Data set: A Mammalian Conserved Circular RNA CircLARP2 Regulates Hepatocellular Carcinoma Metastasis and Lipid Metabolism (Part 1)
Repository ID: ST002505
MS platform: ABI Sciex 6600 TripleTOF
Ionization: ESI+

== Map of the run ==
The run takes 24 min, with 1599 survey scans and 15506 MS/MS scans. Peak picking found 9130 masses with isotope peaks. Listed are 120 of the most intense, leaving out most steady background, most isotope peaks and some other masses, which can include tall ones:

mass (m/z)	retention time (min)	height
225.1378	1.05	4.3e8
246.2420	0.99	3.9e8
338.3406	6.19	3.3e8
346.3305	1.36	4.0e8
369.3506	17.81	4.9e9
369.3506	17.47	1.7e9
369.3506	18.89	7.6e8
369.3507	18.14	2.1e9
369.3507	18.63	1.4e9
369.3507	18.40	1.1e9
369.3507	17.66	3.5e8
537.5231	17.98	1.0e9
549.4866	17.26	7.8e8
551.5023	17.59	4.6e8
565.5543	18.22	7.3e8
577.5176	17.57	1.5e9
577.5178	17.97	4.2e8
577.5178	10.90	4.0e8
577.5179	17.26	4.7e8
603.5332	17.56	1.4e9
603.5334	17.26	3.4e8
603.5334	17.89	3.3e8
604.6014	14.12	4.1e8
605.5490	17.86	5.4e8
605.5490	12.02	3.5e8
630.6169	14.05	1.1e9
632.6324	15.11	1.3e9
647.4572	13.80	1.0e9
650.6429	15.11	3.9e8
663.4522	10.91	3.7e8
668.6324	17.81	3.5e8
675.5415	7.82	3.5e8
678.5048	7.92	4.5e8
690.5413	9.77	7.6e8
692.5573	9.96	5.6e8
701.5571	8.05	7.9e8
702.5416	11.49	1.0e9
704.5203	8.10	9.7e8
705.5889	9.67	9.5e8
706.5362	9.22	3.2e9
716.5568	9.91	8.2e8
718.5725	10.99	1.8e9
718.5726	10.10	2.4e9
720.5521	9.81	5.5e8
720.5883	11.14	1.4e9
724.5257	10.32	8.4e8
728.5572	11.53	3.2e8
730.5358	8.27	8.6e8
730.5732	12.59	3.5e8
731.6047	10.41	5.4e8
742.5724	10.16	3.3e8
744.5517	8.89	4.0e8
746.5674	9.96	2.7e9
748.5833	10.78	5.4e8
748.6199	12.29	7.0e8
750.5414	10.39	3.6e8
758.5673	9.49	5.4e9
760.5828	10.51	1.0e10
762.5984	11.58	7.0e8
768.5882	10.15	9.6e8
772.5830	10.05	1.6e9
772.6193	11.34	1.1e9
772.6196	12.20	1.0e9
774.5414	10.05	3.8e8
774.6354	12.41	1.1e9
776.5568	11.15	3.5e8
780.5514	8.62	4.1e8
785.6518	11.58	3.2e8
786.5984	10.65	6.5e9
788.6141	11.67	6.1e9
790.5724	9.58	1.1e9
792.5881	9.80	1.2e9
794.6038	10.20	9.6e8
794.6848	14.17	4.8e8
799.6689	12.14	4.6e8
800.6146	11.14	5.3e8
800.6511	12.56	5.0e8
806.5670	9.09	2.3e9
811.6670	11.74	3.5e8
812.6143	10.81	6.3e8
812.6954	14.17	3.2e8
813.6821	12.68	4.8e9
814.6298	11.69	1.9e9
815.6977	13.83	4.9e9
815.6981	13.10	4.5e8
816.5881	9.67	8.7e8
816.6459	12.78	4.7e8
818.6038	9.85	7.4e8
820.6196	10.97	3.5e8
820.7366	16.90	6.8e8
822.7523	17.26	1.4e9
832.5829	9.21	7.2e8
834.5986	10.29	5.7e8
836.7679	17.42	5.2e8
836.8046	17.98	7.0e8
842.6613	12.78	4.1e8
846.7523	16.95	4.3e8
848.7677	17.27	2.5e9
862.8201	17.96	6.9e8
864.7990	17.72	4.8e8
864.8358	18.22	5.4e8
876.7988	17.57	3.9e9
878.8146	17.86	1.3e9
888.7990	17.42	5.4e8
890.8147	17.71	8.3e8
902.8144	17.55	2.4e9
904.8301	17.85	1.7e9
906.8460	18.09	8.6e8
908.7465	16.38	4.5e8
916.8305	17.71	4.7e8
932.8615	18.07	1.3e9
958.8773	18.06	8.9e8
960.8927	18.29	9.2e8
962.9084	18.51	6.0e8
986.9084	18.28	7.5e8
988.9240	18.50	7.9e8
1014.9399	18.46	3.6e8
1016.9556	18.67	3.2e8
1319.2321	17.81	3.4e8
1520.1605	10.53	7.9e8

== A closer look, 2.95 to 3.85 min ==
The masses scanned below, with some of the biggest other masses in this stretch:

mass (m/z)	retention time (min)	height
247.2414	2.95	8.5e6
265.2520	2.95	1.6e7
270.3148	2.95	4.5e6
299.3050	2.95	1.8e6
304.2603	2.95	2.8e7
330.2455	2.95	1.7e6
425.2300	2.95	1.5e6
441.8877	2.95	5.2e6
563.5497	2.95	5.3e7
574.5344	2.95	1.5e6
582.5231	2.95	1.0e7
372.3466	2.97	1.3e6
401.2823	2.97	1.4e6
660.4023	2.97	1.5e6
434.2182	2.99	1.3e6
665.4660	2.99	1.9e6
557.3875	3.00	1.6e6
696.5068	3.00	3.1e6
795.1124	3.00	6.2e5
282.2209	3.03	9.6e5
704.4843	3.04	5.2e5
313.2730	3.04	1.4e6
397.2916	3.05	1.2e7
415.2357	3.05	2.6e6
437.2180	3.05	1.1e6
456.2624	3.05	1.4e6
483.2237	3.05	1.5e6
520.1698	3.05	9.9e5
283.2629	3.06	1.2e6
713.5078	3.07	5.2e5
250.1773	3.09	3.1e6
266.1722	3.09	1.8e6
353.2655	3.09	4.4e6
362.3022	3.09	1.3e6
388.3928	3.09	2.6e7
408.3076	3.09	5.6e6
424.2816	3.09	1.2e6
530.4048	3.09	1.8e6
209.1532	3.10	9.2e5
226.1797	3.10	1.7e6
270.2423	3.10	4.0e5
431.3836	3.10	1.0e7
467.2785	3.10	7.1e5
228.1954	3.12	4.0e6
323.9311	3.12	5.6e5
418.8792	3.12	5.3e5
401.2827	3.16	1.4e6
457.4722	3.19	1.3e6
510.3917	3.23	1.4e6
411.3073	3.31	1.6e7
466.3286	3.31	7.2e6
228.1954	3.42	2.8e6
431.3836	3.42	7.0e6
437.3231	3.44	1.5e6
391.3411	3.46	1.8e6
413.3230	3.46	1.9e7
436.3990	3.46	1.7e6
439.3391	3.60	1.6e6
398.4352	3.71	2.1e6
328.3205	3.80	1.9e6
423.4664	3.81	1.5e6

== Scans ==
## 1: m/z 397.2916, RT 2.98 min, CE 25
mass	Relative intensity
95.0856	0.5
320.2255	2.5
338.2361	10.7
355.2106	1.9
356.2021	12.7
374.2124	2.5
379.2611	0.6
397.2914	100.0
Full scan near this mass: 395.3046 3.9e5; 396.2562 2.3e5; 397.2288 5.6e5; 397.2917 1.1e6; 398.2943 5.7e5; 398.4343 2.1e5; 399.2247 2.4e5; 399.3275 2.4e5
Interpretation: The ion is C21H42NaO5+. Another ion of the same compound would help confirm this.

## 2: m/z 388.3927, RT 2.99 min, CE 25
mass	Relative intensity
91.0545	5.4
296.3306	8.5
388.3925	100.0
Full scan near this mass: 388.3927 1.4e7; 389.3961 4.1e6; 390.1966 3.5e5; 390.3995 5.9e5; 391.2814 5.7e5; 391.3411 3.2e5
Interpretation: N-Benzyldimethylstearyl ammonium, CCCCCCCCCCCCCCCCCC[N+](C)(C)Cc1ccccc1 or a close isomer (C27H50N, [M]+). Estimated probability 0.97.
Annotated peaks: m/z 388.3925 C27H50N+ (precursor) | m/z 296.3306 C20H42N+ loss of C7H8 | m/z 91.0545 C7H7+

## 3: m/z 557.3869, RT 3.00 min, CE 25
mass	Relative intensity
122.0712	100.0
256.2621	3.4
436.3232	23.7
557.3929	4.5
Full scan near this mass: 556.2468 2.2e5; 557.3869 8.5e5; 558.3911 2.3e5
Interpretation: Ion C32H53N4O2S+, likely [M]+ of C32H53N4O2S; structure open. Estimated probability 0.86. Likely class: Diazines.
Annotated peaks: m/z 557.3929 C32H53N4O2S+ (precursor) | m/z 436.3232 C24H44N4OS+• | m/z 122.0712 C6H8N3+
Chance of each structure for C32H53N4O2S [M]+: CCCCCCCCC=CCCCCCCCCCC(=O)OCCc1sc[n+](Cc2cnc(C)nc2N)c1C (in silico), p=0.15 | CCCCCCCCC=CCCCCCCCCCC(=O)Nc1nc(C)ncc1C[n+]1csc(CCO)c1C (in silico), p=0.06 | something else, p=0.79

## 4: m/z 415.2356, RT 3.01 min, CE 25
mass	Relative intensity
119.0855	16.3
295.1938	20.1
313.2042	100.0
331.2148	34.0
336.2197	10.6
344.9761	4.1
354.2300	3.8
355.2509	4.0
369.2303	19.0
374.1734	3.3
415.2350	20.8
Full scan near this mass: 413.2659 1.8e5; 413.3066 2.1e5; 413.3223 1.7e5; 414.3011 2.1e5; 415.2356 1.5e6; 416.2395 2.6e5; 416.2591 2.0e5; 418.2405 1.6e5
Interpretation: Neutral losses: CH2O2 to 369.2303. Low-mass fragments fit 119.0855 C9H11+. Formula: undetermined. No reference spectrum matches.

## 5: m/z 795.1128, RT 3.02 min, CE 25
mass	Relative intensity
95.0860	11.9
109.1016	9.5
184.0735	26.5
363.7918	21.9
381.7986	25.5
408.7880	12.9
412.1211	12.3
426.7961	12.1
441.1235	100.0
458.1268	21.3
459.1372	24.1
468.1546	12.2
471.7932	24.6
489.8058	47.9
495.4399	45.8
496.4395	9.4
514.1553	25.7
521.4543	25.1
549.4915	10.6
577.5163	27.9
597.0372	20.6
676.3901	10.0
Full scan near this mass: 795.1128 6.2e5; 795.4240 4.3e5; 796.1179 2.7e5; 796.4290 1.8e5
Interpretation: Low-mass fragments fit 109.1016 C8H13+, 95.0860 C7H11+. Formula: undetermined. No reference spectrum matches.

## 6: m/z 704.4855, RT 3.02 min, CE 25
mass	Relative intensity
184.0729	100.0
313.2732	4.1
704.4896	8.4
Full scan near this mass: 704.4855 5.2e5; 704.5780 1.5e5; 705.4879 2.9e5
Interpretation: Tentative formulas, best first: C37H71NO9P+, score 0.67. The first would be C37H70NO9P as [M+H]+. If C37H71NO9P+: assigned product ions: 313.2732 C19H37O3+, 184.0729 C5H15NO4P+. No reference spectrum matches.

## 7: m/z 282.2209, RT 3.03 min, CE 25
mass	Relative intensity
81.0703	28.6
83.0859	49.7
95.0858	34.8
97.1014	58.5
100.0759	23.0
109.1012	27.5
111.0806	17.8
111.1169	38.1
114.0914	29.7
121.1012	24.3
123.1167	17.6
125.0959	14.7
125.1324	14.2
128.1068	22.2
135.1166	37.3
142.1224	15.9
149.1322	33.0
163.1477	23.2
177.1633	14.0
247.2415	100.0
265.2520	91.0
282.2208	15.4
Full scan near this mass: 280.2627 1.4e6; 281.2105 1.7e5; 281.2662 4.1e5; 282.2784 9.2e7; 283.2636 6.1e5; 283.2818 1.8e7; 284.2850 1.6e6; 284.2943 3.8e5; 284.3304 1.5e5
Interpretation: Ion formula probably C20H28N+. This spectrum alone may not be enough to confirm it. Estimated probability 0.67. The spectrum may be mixed.
Annotated peaks: m/z 282.2208 C20H28N+ (precursor) | m/z 177.1633 C13H21+ | m/z 163.1477 C12H19+ | m/z 149.1322 C11H17+ | m/z 135.1166 C10H15+ | m/z 125.1324 C9H17+ | m/z 123.1167 C9H15+ | m/z 121.1012 C9H13+ | m/z 111.1169 C8H15+ | m/z 109.1012 C8H13+ | m/z 97.1014 C7H13+ | m/z 95.0858 C7H11+ | m/z 83.0859 C6H11+ | m/z 81.0703 C6H9+

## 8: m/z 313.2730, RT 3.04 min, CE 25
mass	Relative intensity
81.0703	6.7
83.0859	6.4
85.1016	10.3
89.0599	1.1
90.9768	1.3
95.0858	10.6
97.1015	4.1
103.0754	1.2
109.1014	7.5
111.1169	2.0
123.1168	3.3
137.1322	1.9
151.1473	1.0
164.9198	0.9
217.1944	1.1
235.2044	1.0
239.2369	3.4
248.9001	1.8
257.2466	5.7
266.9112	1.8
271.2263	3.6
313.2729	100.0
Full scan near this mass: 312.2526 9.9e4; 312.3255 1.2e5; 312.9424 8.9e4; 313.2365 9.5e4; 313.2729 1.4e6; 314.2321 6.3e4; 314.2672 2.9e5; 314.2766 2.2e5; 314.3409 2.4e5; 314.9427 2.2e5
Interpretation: Likely the lipid MG 16:0 (C19H38O4, [M+H-H2O]+). Estimated probability 0.85.
Annotated peaks: m/z 313.2729 C19H37O3+ (precursor) | m/z 271.2263 C16H31O3+ loss of C3H6 | m/z 239.2369 C16H31O+ loss of C3H6O2 | m/z 217.1944 C16H25+ | m/z 151.1473 C11H19+ | m/z 137.1322 C10H17+ | m/z 123.1168 C9H15+ | m/z 111.1169 C8H15+ | m/z 109.1014 C8H13+ | m/z 103.0754 C5H11O2+ | m/z 97.1015 C7H13+ | m/z 95.0858 C7H11+ | m/z 85.1016 C6H13+ | m/z 83.0859 C6H11+ | m/z 81.0703 C6H9+

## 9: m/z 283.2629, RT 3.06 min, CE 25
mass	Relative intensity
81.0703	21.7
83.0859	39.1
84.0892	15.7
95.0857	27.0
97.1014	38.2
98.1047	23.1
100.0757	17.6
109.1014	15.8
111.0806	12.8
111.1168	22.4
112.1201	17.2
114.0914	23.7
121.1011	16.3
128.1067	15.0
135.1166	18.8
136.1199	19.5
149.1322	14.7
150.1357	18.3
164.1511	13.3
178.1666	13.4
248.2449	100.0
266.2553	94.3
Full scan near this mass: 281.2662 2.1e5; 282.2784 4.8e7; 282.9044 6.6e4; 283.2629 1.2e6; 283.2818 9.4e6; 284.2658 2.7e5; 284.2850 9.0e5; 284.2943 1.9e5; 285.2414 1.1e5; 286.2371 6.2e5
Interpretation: Ion formula probably C18H35O2+. Another ion of the same compound would help confirm this. The spectrum may be mixed.

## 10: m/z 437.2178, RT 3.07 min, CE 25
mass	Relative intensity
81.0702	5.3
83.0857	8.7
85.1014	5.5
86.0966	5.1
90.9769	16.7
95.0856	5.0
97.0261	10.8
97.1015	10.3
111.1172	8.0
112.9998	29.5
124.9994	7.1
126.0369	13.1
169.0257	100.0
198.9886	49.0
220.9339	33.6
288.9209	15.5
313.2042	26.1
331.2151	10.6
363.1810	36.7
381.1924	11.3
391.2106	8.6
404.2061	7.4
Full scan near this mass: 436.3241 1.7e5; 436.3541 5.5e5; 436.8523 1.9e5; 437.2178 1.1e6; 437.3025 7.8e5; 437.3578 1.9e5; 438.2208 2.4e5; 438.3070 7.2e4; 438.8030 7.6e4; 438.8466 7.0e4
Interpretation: Low-mass fragments fit 111.1172 C8H15+, 97.1015 C7H13+, 95.0856 C7H11+, 86.0966 C5H12N+, 85.1014 C6H13+, 83.0857 C6H11+, 81.0702 C6H9+. Formula: undetermined. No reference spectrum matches. The spectrum may be mixed.

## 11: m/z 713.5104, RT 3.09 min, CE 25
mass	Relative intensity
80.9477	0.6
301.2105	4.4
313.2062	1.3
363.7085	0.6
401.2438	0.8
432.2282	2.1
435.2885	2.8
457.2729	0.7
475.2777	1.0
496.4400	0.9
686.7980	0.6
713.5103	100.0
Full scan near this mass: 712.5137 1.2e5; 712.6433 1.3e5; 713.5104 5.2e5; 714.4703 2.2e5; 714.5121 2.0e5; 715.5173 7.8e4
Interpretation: Tentative formulas, best first: C37H76N2NaO5P2+, score 0.09. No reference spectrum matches.

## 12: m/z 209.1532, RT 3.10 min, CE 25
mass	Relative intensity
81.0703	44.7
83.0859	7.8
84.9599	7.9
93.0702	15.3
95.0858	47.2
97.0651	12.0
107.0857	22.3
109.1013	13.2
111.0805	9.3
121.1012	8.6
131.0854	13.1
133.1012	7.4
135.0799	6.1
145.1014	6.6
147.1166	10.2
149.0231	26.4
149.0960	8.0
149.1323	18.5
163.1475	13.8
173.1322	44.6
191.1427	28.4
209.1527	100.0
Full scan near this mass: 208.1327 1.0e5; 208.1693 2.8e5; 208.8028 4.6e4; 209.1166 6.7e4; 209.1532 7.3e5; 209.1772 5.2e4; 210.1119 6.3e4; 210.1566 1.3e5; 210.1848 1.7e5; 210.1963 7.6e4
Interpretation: The ion is C13H21O2+. Estimated probability 0.99.
Annotated peaks: m/z 209.1527 C13H21O2+ (precursor) | m/z 191.1427 C13H19O+ loss of H2O | m/z 173.1322 C13H17+ loss of 2 H2O | m/z 163.1475 C12H19+ loss of CH2O2 | m/z 149.1323 C11H17+ loss of C2H4O2 | m/z 149.0960 C10H13O+ loss of C3H8O | m/z 147.1166 C11H15+ loss of C2H6O2 | m/z 145.1014 C11H13+ | m/z 135.0799 C9H11O+ loss of C4H10O | m/z 133.1012 C10H13+ loss of C3H8O2 | m/z 131.0854 C10H11+ | m/z 121.1012 C9H13+ loss of C4H8O2 | m/z 111.0805 C7H11O+ loss of C6H10O | m/z 109.1013 C8H13+ | m/z 107.0857 C8H11+ | m/z 97.0651 C6H9O+ | m/z 95.0858 C7H11+ | m/z 93.0702 C7H9+ | m/z 83.0859 C6H11+ | m/z 81.0703 C6H9+

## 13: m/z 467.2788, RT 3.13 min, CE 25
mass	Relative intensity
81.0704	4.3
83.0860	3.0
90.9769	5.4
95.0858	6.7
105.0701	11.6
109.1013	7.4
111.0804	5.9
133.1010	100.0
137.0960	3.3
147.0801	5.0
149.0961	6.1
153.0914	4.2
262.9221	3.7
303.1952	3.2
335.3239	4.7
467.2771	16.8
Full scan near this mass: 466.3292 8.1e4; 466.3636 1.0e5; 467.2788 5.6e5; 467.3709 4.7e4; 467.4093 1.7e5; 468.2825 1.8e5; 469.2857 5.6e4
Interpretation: Tentative formulas, best first: C29H39O5+, score 0.76. If C29H39O5+: assigned product ions: 153.0914 C9H13O2+, 149.0961 C10H13O+, 147.0801 C10H11O+, 133.1010 C10H13+, 111.0804 C7H11O+, 109.1013 C8H13+, 105.0701 C8H9+, 95.0858 C7H11+, 81.0704 C6H9+. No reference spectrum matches.

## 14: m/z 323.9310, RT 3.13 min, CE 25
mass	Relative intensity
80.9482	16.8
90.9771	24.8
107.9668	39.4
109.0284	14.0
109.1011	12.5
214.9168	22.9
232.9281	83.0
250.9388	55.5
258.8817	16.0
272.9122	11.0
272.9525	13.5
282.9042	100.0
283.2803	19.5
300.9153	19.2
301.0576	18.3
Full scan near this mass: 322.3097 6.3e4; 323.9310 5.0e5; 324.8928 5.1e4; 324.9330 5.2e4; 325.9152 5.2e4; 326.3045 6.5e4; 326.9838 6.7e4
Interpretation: Likely inorganic or metal-containing ion. Estimated probability 0.80.

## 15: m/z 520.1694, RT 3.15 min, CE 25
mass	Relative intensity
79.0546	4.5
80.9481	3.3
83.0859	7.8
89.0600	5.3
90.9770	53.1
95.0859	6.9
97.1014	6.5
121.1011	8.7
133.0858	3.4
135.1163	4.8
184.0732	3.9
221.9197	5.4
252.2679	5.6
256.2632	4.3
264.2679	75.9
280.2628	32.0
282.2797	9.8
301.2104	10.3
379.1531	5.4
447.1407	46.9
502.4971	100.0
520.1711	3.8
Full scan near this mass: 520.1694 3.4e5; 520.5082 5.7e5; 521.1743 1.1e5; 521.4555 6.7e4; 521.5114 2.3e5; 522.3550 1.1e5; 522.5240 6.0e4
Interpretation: Low-mass fragments fit 121.1011 C9H13+, 97.1014 C7H13+, 95.0859 C7H11+, 89.0600 C4H9O2+, 83.0859 C6H11+. Formula: undetermined. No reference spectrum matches. The spectrum may be mixed.

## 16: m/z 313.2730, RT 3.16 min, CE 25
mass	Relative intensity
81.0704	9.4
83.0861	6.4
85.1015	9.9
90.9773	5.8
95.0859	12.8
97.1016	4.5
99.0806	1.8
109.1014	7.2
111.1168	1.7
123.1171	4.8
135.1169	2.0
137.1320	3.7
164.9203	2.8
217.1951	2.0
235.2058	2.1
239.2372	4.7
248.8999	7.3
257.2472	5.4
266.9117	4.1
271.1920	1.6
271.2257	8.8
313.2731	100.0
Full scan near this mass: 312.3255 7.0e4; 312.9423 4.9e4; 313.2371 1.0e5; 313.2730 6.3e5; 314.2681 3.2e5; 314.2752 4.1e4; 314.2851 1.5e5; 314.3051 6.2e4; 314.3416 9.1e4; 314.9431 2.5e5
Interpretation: A weak lead: MG 16:0, C19H38O4, [M+H-H2O]+. Estimated probability 0.70.
Annotated peaks: m/z 313.2731 C19H37O3+ (precursor) | m/z 257.2472 C16H33O2+ loss of C3H4O | m/z 239.2372 C16H31O+ loss of C3H6O2 | m/z 235.2058 C16H27O+ | m/z 217.1951 C16H25+ | m/z 137.1320 C10H17+ | m/z 135.1169 C10H15+ | m/z 123.1171 C9H15+ | m/z 111.1168 C8H15+ | m/z 109.1014 C8H13+ | m/z 99.0806 C6H11O+ | m/z 97.1016 C7H13+ | m/z 95.0859 C7H11+ | m/z 85.1015 C6H13+ | m/z 83.0861 C6H11+ | m/z 81.0704 C6H9+

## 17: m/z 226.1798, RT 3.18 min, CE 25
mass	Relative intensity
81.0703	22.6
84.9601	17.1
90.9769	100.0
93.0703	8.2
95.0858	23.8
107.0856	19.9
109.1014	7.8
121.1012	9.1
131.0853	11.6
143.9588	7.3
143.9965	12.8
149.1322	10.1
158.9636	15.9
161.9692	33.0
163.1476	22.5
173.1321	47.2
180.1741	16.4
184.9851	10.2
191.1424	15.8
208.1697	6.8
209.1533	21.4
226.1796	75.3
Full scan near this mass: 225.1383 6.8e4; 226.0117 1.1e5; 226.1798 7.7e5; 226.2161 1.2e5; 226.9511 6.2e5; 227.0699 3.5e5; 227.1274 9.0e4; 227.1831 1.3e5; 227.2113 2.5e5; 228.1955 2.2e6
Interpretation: The ion is C13H24NO2+. This scan alone may not settle the call. Estimated probability 0.98.
Annotated peaks: m/z 226.1796 C13H24NO2+ (precursor) | m/z 209.1533 C13H21O2+ loss of NH3 | m/z 208.1697 C13H22NO+ loss of H2O | m/z 191.1424 C13H19O+ loss of H2O + NH3 | m/z 180.1741 C12H22N+ loss of CH2O2 | m/z 173.1321 C13H17+ loss of 2 H2O + NH3 | m/z 163.1476 C12H19+ loss of CH5NO2 | m/z 149.1322 C11H17+ loss of C2H7NO2 | m/z 131.0853 C10H11+ | m/z 121.1012 C9H13+ | m/z 109.1014 C8H13+ | m/z 107.0856 C8H11+ | m/z 95.0858 C7H11+ | m/z 93.0703 C7H9+ | m/z 81.0703 C6H9+

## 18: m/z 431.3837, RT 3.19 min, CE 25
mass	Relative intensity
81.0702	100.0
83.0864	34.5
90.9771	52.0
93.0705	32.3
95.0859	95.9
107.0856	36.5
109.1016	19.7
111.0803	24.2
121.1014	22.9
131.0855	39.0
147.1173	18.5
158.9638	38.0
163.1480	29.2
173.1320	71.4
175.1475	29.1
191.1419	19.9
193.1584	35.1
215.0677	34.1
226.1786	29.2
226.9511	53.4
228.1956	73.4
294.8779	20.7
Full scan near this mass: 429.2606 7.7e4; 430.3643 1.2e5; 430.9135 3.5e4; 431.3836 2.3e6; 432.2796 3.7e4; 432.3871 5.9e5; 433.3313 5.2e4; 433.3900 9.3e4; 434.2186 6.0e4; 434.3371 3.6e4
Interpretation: Tentative formulas, best first: C24H51N2O4+, score 0.66. If C24H51N2O4+: fragments: 228.1956 C13H26NO2+, 193.1584 C13H21O+, 175.1475 C13H19+, 173.1320 C13H17+, 163.1480 C12H19+, 147.1173 C11H15+, 131.0855 C10H11+, 121.1014 C9H13+, 111.0803 C7H11O+, 109.1016 C8H13+, 107.0856 C8H11+, 95.0859 C7H11+, 93.0705 C7H9+, 83.0864 C6H11+, 81.0702 C6H9+. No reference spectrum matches.

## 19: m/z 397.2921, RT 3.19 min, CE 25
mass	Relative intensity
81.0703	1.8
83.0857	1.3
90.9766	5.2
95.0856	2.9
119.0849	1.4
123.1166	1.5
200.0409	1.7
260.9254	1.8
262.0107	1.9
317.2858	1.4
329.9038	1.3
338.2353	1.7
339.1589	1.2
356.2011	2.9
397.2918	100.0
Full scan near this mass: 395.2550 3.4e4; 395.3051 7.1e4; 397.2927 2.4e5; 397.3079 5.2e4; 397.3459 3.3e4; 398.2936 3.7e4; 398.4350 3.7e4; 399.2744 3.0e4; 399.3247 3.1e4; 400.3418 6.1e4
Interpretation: The ion is C21H42NaO5+. Another ion of the same compound would help confirm this.

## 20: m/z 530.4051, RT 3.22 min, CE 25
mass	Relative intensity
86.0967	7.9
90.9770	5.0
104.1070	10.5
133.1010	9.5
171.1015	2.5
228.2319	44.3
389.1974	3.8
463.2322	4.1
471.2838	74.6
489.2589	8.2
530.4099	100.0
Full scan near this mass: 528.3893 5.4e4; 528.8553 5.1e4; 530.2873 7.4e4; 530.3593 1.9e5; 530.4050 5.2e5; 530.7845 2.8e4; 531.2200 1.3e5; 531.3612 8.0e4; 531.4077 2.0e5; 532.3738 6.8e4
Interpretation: Low-mass fragments fit 133.1010 C10H13+, 104.1070 C5H14NO+, 86.0967 C5H12N+. Formula: undetermined. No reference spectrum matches.

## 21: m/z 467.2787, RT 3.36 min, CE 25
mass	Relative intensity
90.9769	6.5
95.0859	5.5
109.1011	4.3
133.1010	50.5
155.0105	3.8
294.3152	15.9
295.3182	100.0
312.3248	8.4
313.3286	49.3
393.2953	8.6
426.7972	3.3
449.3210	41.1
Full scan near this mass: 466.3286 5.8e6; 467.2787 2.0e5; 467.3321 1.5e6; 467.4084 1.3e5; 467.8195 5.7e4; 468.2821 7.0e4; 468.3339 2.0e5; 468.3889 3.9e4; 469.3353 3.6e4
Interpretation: Low-mass fragments fit 133.1010 C10H13+, 95.0859 C7H11+. Formula: undetermined. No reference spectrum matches. The spectrum may be mixed.

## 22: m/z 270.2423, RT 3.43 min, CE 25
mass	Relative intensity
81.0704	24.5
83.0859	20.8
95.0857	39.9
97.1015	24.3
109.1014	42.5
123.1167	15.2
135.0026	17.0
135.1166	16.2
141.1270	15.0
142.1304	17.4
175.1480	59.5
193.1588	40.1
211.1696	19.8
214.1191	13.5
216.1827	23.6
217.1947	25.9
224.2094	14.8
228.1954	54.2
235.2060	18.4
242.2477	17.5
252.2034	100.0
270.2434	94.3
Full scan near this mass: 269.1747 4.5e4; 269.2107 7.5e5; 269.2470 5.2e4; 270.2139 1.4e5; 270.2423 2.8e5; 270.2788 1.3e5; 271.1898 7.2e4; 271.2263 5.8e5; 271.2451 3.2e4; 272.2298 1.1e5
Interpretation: The ion is C16H32NO2+. Estimated probability 0.99.
Annotated peaks: m/z 270.2434 C16H32NO2+ (precursor) | m/z 242.2477 C15H32NO+ loss of CO | m/z 235.2060 C16H27O+ loss of H2O + NH3 | m/z 228.1954 C13H26NO2+ loss of C3H6 | m/z 217.1947 C16H25+ loss of 2 H2O + NH3 | m/z 211.1696 C13H23O2+ loss of C3H9N | m/z 193.1588 C13H21O+ | m/z 175.1480 C13H19+ | m/z 141.1270 C9H17O+ | m/z 135.1166 C10H15+ | m/z 123.1167 C9H15+ | m/z 109.1014 C8H13+ | m/z 97.1015 C7H13+ | m/z 95.0857 C7H11+ | m/z 83.0859 C6H11+ | m/z 81.0704 C6H9+

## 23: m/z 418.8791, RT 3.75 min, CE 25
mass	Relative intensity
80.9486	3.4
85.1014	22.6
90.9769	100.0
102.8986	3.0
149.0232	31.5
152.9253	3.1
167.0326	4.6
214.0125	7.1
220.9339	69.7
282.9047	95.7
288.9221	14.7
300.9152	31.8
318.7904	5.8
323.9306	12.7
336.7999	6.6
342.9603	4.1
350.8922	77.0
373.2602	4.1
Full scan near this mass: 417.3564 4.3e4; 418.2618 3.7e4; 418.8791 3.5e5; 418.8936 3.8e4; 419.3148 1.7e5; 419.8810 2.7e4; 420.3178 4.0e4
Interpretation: Likely inorganic or metal-containing ion. Estimated probability 0.80.

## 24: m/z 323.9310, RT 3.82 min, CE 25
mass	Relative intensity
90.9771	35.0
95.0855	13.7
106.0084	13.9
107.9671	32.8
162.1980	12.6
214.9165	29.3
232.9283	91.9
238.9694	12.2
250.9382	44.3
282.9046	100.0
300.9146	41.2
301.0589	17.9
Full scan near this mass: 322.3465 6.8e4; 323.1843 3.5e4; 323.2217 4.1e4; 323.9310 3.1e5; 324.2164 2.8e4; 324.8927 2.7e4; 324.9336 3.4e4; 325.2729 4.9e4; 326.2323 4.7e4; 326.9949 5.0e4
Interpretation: Likely inorganic or metal-containing ion. Estimated probability 0.80.

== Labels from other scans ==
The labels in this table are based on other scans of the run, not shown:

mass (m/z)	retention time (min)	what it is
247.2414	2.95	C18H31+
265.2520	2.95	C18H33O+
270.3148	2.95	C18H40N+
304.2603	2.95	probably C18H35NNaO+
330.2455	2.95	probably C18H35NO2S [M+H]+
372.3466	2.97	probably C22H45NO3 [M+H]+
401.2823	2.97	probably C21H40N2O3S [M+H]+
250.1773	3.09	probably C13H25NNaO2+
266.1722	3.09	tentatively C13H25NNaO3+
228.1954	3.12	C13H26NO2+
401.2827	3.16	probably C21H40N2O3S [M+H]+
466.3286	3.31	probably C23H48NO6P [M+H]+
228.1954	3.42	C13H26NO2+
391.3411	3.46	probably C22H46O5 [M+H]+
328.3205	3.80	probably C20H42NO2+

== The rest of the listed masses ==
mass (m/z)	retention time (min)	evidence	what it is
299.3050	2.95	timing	probably [M+NH4]+ of the molecule that gives 304.2603 (C18H35NO)
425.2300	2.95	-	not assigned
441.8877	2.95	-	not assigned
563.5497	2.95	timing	probably [2M+H]+ of the molecule that gives 304.2603 (C18H35NO)
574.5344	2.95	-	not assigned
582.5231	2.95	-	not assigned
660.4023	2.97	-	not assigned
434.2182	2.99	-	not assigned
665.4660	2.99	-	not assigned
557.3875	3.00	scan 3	probably C32H53N4O2S [M]+
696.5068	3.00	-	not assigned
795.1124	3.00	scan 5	not assigned
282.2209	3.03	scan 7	tentatively C20H28N+ (the spectrum may be mixed)
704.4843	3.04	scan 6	not assigned
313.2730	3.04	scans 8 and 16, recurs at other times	likely MG 16:0, C19H38O4 [M+H-H2O]+ (perhaps background, or a peak's tail)
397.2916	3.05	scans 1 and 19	probably C21H42NaO5+
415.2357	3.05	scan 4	not assigned
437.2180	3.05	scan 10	not assigned
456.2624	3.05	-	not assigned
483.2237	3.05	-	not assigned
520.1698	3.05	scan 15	not assigned
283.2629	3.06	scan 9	tentatively C18H35O2+ (the spectrum may be mixed)
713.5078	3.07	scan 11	not assigned
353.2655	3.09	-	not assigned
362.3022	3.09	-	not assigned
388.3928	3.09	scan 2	N-Benzyldimethylstearyl ammonium or an isomer, C27H50N [M]+, usually a lab contaminant
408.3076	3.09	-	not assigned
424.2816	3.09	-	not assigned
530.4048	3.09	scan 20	not assigned
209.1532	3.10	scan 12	C13H21O2+
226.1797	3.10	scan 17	probably C13H24NO2+
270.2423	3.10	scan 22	C16H32NO2+
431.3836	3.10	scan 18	not assigned
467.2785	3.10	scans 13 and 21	not assigned
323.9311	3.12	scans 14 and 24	probably an inorganic or metal-containing ion
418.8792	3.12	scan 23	probably an inorganic or metal-containing ion
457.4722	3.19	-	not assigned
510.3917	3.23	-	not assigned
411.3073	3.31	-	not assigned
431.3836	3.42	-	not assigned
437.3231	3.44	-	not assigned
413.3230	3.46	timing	probably [M+Na]+ of the molecule that gives 391.3411 (C22H46O5)
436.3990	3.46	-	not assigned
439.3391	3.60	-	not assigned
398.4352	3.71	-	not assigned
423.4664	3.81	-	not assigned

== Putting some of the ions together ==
- At 2.95 min, 3 masses probably come from one molecule, C18H35NO: 304.2603 [M+Na]+, 299.3050 [M+NH4]+ and 563.5497 [2M+H]+.
- At 3.46 min, 2 masses probably come from one molecule, C22H46O5: 391.3411 [M+H]+ and 413.3230 [M+Na]+.